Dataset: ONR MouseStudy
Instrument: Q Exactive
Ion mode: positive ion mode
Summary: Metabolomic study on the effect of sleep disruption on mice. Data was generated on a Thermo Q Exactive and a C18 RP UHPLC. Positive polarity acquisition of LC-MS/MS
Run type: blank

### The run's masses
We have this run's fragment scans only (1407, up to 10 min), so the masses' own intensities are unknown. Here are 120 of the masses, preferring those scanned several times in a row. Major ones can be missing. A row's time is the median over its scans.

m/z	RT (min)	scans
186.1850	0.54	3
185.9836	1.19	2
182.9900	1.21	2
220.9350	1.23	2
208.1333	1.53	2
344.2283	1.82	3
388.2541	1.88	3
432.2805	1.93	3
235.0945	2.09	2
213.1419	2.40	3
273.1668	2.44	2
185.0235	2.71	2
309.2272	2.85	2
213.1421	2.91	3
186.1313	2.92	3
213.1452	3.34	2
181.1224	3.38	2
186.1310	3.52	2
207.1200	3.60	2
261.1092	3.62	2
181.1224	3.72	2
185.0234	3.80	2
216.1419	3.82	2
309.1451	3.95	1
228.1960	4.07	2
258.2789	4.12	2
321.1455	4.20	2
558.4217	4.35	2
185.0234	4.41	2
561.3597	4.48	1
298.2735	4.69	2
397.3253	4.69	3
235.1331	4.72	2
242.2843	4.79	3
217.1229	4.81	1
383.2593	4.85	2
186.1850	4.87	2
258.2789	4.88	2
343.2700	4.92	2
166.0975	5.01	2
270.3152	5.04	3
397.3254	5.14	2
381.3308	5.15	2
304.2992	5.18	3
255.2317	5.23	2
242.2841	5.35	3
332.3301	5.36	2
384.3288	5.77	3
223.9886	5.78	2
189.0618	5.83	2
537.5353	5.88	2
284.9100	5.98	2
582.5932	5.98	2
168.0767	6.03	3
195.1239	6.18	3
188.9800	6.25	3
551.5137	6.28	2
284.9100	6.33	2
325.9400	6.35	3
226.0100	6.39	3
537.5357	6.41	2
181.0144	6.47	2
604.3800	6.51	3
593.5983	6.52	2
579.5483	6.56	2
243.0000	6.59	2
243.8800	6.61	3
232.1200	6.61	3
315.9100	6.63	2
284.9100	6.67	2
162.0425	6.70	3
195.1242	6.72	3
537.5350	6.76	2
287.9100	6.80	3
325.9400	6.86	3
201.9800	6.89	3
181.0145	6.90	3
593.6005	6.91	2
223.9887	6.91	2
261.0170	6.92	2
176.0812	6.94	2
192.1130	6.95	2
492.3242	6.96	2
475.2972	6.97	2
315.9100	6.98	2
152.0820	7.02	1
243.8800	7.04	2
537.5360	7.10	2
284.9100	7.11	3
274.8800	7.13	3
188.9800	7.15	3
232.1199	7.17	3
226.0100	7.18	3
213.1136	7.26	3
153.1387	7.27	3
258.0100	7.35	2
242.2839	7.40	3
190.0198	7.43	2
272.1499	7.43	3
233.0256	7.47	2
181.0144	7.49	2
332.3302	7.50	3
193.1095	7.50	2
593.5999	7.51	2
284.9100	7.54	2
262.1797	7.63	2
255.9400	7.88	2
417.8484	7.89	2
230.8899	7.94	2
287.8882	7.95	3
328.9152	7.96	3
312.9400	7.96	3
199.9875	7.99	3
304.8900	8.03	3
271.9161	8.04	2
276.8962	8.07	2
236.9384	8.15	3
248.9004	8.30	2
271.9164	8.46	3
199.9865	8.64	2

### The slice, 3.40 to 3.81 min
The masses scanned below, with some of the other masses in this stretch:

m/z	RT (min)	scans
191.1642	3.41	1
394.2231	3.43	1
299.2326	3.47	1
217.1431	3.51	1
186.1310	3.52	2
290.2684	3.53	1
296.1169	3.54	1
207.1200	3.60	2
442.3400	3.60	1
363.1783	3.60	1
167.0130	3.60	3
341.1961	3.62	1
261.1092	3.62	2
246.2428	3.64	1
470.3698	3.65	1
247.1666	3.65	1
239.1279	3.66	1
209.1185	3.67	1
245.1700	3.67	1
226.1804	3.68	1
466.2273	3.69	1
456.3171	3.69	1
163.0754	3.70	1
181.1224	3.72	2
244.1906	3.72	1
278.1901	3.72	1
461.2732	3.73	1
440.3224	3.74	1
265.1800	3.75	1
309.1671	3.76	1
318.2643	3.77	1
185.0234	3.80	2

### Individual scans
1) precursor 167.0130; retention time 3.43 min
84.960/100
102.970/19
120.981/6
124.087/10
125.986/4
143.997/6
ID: Reads as inorganic or metal-containing ion. Estimated probability 0.80.

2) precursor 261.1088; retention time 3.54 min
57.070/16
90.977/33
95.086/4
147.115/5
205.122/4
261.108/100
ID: Fragments with one fitting formula: 95.086 C7H11+, 57.070 C4H9+.

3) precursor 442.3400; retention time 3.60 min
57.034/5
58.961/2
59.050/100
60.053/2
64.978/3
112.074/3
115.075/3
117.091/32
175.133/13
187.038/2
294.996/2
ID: [M+NH4]+ of C21H44O8, probably PPG (7), CC(O)COC(C)COC(C)COC(C)COC(C)COC(C)COC(C)CO. Estimated probability 0.85. Likely class: Organooxygen compounds.
Structure candidates for C21H44O8 [M+NH4]+, most likely first: PPG (7), CC(O)COC(C)COC(C)COC(C)COC(C)COC(C)COC(C)CO, p=0.85; CC(O)COCC(C)OCC(C)OCC(C)OCC(C)OCC(C)OCC(C)O, p=0.03; something else, p=0.12
Peak assignments: 175.133 C9H19O3+; 117.091 C6H13O2+; 59.050 C3H7O+; 57.034 C3H5O+

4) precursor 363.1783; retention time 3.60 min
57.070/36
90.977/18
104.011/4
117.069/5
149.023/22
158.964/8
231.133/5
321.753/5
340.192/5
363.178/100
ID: Ion C18H28NaO6+, likely [M+Na]+ of C18H28O6; structure open. Estimated probability 0.93. Likely class: Benzene and substituted derivatives. This ion alone may not settle the call.
Peak assignments: 363.178 C18H28NaO6+ (precursor); 149.023 C8H5O3+; 117.069 C9H9+; 57.070 C4H9+

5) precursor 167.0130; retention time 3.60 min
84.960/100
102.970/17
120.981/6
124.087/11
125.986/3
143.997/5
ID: Reads as inorganic or metal-containing ion. Estimated probability 0.80.

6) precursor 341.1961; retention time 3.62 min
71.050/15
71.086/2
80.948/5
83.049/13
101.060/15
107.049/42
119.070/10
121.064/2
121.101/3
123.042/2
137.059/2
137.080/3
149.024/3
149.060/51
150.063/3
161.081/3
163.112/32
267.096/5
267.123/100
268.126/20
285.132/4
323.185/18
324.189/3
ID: Appears at about the same time as scan 4, and the two masses fit one molecule, C18H28O6, as [M+Na]+ there and [M+H]+ here. The ion is then C18H29O6+.
Peak assignments: 323.185 C18H27O5+; 267.123 C14H19O5+; 163.112 C11H15O+; 149.060 C9H9O2+; 119.070 C5H11O3+; 107.049 C7H7O+; 101.060 C5H9O2+; 83.049 C5H7O+; 71.050 C4H7O+

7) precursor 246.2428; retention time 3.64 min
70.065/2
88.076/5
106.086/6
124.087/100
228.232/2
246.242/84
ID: Ion formula probably C14H32NO2+.

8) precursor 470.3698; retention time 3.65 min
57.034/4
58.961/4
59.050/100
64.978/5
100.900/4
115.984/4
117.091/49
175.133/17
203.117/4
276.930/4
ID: Ion C23H52NO8+, likely [M+NH4]+ of C23H48O8; structure open. Estimated probability 0.96. Likely class: Organooxygen compounds.
Structure candidates for C23H48O8 [M+NH4]+, most likely first: CCOCC(C)OCC(C)OCC(C)OCC(C)OCC(C)OCC(C)OCC(C)O, p=0.19; CCOC(C)COC(C)COC(C)COC(C)COC(C)COC(C)COC(C)CO, p=0.18; something else, p=0.63
Peak assignments: 175.133 C9H19O3+; 117.091 C6H13O2+; 59.050 C3H7O+; 57.034 C3H5O+

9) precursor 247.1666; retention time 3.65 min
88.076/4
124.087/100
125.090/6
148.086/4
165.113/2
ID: The ion is C12H19N6+. Estimated probability 0.97.
Peak assignments: 148.086 C8H10N3+; 124.087 C6H10N3+

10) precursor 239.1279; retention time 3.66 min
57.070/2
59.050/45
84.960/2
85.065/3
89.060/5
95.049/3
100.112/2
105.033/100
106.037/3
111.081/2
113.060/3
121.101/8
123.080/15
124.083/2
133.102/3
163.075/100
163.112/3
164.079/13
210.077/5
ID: Ion C13H19O4+, likely [M+H]+ of C13H18O4; structure open. Estimated probability 0.97.
Structure candidates for C13H18O4 [M+H]+, most likely first: 2-[2-(2-methoxyethoxy)ethoxy]-1-phenylethanone, COCCOCCOCC(=O)c1ccccc1, p=0.14; 1-(2-hydroxypropoxy)propan-2-yl benzoate, CC(O)COCC(C)OC(=O)c1ccccc1, p=0.09; something else, p=0.77
Peak assignments: 163.075 C10H11O2+; 123.080 C8H11O+; 121.101 C9H13+; 105.033 C7H5O+; 89.060 C4H9O2+; 59.050 C3H7O+

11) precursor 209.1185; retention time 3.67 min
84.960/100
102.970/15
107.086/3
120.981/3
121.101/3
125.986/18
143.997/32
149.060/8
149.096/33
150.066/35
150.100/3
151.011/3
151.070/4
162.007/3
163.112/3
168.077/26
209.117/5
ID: Ion formula probably C12H17O3+. This spectrum alone may not be enough to confirm it. Some main peaks are unassigned, so the spectrum may be mixed.

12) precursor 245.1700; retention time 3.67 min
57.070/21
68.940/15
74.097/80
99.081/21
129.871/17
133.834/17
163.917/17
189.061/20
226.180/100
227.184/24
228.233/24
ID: Fragments with one fitting formula: 99.081 C6H11O+, 74.097 C4H12N+, 57.070 C4H9+.

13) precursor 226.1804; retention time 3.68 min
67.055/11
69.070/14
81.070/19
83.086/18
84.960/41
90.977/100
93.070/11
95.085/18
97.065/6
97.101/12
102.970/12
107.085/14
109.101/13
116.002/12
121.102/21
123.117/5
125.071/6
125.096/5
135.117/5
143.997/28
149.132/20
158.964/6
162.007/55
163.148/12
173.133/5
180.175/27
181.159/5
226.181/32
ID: The ion is C13H24NO2+. A better scan would help confirm this. Some main peaks are unassigned, so the spectrum may be mixed.

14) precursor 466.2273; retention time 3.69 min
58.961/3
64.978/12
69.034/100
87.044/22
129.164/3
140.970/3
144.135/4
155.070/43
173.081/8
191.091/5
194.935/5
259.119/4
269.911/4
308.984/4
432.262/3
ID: [M+NH4]+ of C20H32O11; best candidate, uncertain: CC(O)CC(=O)OC(C)CC(=O)OC(C)CC(=O)OC(C)CC(=O)OC(C)CC(=O)O. Estimated probability 0.66. Likely class: Carboxylic acids and derivatives.
Structure candidates for C20H32O11 [M+NH4]+, most likely first: CC(O)CC(=O)OC(C)CC(=O)OC(C)CC(=O)OC(C)CC(=O)OC(C)CC(=O)O, p=0.66; something else, p=0.34
Peak assignments: 259.119 C12H19O6+; 191.091 C8H15O5+; 173.081 C8H13O4+; 155.070 C8H11O3+; 87.044 C4H7O2+; 69.034 C4H5O+

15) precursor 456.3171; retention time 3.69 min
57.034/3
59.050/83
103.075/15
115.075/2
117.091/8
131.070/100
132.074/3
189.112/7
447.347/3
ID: Ion C21H46NO9+, likely [M+NH4]+ of C21H42O9; structure open. Estimated probability 0.99. Likely class: Organooxygen compounds.
Structure candidates for C21H42O9 [M+NH4]+, most likely first: CC(O)COC(C)COC(C)COC(C)COC(C)COC(C)COC(C)C(=O)O (in silico), p=0.15; CC(O)COC(C)COC(C)COC(C)COC(C)COC(C)COCCC(=O)O, p=0.05; something else, p=0.80
Peak assignments: 189.112 C9H17O4+; 131.070 C6H11O3+; 117.091 C6H13O2+; 103.075 C5H11O2+; 59.050 C3H7O+

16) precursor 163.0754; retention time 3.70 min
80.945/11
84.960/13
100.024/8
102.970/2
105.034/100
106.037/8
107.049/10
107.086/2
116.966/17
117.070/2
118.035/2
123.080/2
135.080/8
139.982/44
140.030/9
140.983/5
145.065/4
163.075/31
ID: The ion is C10H11O2+. May be an in-source fragment. Estimated probability 1.00.
Peak assignments: 163.075 C10H11O2+ (precursor); 145.065 C10H9O+; 135.080 C9H11O+; 107.049 C7H7O+; 105.034 C7H5O+

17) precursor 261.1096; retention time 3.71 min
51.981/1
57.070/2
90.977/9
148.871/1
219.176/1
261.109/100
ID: Comes out with scan 10, and the two masses fit one molecule, C13H18O4, as [M+H]+ there and [M+Na]+ here. The ion is then C13H18NaO4+.

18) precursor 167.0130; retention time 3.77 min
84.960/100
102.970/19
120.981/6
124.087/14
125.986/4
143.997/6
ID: Probably not a sample metabolite as such: calcium adduct ion, CaC5H7N2O2+. Estimated probability 0.89.

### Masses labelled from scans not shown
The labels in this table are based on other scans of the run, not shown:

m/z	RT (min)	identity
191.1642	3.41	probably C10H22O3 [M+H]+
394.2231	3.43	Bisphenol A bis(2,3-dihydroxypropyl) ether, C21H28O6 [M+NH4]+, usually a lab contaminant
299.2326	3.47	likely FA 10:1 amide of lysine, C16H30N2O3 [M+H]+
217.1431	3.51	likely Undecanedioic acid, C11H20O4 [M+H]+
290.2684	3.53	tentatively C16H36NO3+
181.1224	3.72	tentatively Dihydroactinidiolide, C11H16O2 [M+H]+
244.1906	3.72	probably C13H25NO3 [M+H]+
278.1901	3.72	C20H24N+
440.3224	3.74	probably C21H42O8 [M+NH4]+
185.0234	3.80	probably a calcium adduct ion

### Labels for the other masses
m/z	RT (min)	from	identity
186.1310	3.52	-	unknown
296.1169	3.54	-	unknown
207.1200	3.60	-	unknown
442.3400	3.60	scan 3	likely PPG (7), C21H44O8 [M+NH4]+, usually a lab contaminant
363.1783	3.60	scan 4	probably C18H28O6 [M+Na]+
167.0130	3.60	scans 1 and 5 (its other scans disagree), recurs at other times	probably an inorganic or metal-containing ion (perhaps background, or a peak's tail)
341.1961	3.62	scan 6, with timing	probably [M+H]+ of the molecule that gives 363.1783 (C18H28O6)
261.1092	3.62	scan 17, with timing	probably [M+Na]+ of the molecule that gives 239.1279 (C13H18O4)
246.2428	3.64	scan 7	tentatively C14H32NO2+
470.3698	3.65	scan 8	probably C23H48O8 [M+NH4]+
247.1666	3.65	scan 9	C12H19N6+
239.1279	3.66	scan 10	probably C13H18O4 [M+H]+
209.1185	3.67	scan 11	tentatively C12H17O3+ (the spectrum may be mixed)
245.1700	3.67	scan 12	unknown
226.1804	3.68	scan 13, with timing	probably [M+H-H2O]+ of the molecule that gives 244.1906 (C13H25NO3)
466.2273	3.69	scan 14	tentatively CC(O)CC(=O)OC(C)CC(=O)OC(C)CC(=O)OC(C)CC(=O)OC(C)CC(=O)O, C20H32O11 [M+NH4]+
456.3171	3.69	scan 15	probably C21H42O9 [M+NH4]+
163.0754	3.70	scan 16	C10H11O2+
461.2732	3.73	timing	probably [M+Na]+ of the molecule that gives 456.3171 (C21H42O9)
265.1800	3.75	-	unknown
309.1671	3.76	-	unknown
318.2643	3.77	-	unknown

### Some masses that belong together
- At 3.60 min, 2 masses probably come from one molecule, C18H28O6: 363.1783 [M+Na]+ and 341.1961 [M+H]+.
- At 3.66 min, 2 masses probably come from one molecule, C13H18O4: 239.1279 [M+H]+ and 261.1092 [M+Na]+.
- At 3.69 min, 2 masses probably come from one molecule, C21H42O9: 456.3171 [M+NH4]+ and 461.2732 [M+Na]+.
- At 3.72 min, 2 masses probably come from one molecule, C13H25NO3: 244.1906 [M+H]+ and 226.1804 [M+H-H2O]+.